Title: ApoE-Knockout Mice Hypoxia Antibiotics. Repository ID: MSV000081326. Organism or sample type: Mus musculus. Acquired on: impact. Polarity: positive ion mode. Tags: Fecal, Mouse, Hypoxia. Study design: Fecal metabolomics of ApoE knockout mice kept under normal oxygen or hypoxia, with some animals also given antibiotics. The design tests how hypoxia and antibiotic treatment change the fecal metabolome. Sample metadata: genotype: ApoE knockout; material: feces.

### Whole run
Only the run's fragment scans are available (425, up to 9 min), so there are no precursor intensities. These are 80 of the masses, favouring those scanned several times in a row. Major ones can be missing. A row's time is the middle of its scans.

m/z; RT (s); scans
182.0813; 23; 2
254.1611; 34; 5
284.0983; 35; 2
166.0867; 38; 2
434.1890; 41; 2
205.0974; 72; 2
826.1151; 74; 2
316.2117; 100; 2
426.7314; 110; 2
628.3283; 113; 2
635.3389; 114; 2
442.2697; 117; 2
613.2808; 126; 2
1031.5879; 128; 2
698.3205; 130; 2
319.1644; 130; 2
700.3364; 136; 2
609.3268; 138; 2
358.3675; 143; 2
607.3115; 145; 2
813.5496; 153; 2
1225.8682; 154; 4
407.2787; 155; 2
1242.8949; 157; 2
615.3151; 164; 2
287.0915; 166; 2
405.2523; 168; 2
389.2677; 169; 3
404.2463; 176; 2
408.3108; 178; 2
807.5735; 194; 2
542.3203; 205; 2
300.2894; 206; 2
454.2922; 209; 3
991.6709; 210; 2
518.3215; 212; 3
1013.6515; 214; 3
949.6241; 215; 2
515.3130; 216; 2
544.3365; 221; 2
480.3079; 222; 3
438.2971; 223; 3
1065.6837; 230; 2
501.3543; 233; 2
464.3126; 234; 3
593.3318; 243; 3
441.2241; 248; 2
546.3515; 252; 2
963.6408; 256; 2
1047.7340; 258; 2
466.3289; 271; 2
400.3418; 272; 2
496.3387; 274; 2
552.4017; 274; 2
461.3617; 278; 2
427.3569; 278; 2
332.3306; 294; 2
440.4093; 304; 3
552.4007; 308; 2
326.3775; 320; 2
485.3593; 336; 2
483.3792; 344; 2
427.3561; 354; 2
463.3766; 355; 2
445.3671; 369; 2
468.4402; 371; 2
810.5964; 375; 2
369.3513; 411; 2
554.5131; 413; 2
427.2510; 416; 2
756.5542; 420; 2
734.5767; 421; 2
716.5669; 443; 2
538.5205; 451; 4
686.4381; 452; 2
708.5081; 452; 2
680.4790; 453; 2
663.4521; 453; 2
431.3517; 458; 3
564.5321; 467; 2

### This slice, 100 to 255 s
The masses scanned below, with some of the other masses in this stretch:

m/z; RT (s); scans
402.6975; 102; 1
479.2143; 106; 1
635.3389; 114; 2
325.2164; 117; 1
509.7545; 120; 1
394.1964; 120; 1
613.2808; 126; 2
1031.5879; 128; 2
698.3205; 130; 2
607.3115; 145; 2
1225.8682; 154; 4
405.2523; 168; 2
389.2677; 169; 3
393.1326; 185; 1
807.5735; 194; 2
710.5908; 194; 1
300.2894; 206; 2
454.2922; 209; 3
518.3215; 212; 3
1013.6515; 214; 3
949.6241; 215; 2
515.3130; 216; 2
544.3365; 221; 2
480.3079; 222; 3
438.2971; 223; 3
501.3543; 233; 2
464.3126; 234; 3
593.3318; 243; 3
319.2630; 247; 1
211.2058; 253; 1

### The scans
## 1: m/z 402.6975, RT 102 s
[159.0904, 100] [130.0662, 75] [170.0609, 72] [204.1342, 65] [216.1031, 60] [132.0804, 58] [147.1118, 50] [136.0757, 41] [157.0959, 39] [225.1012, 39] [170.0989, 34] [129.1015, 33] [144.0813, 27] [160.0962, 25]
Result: Low-mass fragments fit 144.0813 C10H10N+, 136.0757 C8H10NO+, 132.0804 C9H10N+. Possible markers: 136.0757 (tyrosine immonium).

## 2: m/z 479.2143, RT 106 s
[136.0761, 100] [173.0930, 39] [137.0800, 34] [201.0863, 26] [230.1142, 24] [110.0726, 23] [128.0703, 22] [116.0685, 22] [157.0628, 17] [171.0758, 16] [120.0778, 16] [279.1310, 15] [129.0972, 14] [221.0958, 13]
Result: Ranked ion formulas (unconfirmed): C19H33N6NaO5P+ 0.19. Low-mass fragments fit 171.0758 C7H11N2O3+, 136.0761 C8H10NO+. Possible markers: 136.0761 (tyrosine immonium).

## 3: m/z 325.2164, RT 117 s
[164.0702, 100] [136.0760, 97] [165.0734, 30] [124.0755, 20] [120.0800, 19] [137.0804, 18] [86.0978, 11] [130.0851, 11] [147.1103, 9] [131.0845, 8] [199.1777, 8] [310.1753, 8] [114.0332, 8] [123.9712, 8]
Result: Low-mass fragments fit 120.0800 C8H10N+. Possible markers: 120.0800 (phenylalanine immonium).

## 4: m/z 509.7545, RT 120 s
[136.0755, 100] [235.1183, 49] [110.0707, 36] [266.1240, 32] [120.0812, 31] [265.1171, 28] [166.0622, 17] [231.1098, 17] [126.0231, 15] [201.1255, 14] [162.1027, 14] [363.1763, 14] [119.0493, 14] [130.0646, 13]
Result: Low-mass fragments fit 130.0646 C9H8N+, 120.0812 C8H10N+, 110.0707 C5H8N3+. Possible markers: 120.0812 (phenylalanine immonium), 110.0707 (histidine immonium).

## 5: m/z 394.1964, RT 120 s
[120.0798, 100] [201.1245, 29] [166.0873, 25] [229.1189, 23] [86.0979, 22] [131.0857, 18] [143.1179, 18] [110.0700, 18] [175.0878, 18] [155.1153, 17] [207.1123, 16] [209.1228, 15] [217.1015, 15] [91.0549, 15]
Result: Likely formula C19H27N3O6 ([M+H]+, ion C19H28N3O6+). (p = 0.75).
Ranked candidates for C19H27N3O6 [M+H]+:
Asp-Leu-Phe, CC(C)CC(NC(=O)C(N)CC(=O)O)C(=O)NC(Cc1ccccc1)C(=O)O, p=13%
Asp-Ile-Phe, CCC(C)C(NC(=O)C(N)CC(=O)O)C(=O)NC(Cc1ccccc1)C(=O)O, p=8%
Leu-Asp-Phe, CC(C)CC(N)C(=O)NC(CC(=O)O)C(=O)NC(Cc1ccccc1)C(=O)O, p=5%
none of these, p=74%

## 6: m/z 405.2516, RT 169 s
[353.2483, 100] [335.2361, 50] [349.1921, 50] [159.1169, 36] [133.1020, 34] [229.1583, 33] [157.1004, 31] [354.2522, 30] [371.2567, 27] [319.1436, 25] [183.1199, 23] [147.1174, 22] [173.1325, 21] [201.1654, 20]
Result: Low-mass fragments fit 173.1325 C13H17+, 159.1169 C12H15+, 157.1004 C12H13+, 147.1174 C11H15+.

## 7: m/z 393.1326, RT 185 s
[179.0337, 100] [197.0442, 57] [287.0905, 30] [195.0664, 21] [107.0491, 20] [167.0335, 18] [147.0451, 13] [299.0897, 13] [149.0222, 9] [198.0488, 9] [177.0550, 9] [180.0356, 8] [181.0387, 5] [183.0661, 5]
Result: Fragments: 287.0905 C16H15O5+, 197.0442 C9H9O5+, 179.0337 C9H7O4+. Likely formula C23H20O6 ([M+H]+, ion C23H21O6+). (p = 0.94). Likely class: Diarylheptanoids.
Ranked candidates for C23H20O6 [M+H]+:
COc1cc(O)c(Cc2ccccc2O)c(O)c1C(=O)C=Cc1ccc(O)cc1, p=17%
methylphelligrin A, COc1cc2c(c(O)c1Cc1ccccc1O)C(=O)CC(c1ccc(O)cc1)O2, p=14%
Methylphelligrin B, COc1cc(O)c2c(c1Cc1ccccc1O)OC(c1ccc(O)cc1)CC2=O, p=11%
COc1cc(O)c(Cc2ccccc2O)c2c1C(=O)CC(c1ccc(O)cc1)O2 (in silico), p=10%
none of these, p=48%

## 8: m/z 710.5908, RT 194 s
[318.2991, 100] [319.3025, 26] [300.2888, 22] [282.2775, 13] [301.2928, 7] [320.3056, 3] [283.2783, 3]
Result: Ranked ion formulas (unconfirmed): C42H80NO7+ 0.58. The first would be C42H79NO7 as [M+H]+.

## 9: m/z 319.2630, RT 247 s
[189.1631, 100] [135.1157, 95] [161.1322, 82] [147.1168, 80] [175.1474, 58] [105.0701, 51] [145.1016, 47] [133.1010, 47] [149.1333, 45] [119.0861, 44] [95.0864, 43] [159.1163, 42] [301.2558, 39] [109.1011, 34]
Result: [M+H]+ of C21H34O2; a weak lead is 3alpha-hydroxy-5alpha-pregnan-20-one, CC(=O)C1CCC2C3CCC4CC(O)CCC4(C)C3CCC12C or something close to it. (p = 0.51). Likely class: Steroids and steroid derivatives.
Ranked candidates for C21H34O2 [M+H]+:
3alpha-hydroxy-5alpha-pregnan-20-one, CC(=O)C1CCC2C3CCC4CC(O)CCC4(C)C3CCC12C, p=32%
CC(=O)C1CCC2C3CCC4CC(C)(O)CCC4C3CCC12C, p=6%
CC(=O)C1CCC2C3CCC4(C)CC(O)CCC4C3CCC12C, p=4%
CC=C1CCC2C3CCC4CC(O)CCC4(C)C3C(O)CC12C, p=3%
none of these, p=55%

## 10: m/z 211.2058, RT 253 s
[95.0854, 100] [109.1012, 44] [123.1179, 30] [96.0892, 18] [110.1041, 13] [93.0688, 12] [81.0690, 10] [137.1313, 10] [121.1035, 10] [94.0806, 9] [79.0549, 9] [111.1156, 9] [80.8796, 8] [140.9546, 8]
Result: Ion formula probably C14H27O+. (p = 0.80)

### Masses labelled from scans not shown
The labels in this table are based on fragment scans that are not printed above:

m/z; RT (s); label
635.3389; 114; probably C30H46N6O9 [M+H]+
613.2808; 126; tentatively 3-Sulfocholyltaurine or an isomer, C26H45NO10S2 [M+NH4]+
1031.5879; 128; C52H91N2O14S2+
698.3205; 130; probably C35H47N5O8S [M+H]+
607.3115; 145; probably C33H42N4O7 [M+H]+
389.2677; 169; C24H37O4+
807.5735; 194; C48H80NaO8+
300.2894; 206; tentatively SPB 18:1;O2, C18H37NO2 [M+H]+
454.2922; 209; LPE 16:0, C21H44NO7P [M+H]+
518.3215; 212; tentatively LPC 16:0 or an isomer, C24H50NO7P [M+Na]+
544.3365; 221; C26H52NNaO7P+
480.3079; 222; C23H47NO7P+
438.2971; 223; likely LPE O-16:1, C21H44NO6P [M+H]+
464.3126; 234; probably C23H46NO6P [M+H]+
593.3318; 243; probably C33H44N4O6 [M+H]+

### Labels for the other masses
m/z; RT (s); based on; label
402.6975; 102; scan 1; unassigned
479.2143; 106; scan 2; unassigned
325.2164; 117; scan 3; unassigned
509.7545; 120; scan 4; unassigned
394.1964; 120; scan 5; probably C19H27N3O6 [M+H]+
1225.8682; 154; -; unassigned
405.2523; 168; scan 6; unassigned
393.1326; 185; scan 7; probably C23H20O6 [M+H]+
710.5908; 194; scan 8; unassigned
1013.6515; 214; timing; probably [2M+Na]+ of the molecule that gives 518.3215 (tentatively LPC 16:0 or an isomer)
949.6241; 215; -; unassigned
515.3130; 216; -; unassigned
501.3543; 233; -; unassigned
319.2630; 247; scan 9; tentatively 3alpha-hydroxy-5alpha-pregnan-20-one or an isomer, C21H34O2 [M+H]+
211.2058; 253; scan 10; tentatively C14H27O+

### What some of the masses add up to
- At 212 s, 2 masses probably come from one molecule, tentatively LPC 16:0 or an isomer (C24H50NO7P): 518.3215 [M+Na]+ and 1013.6515 [2M+Na]+.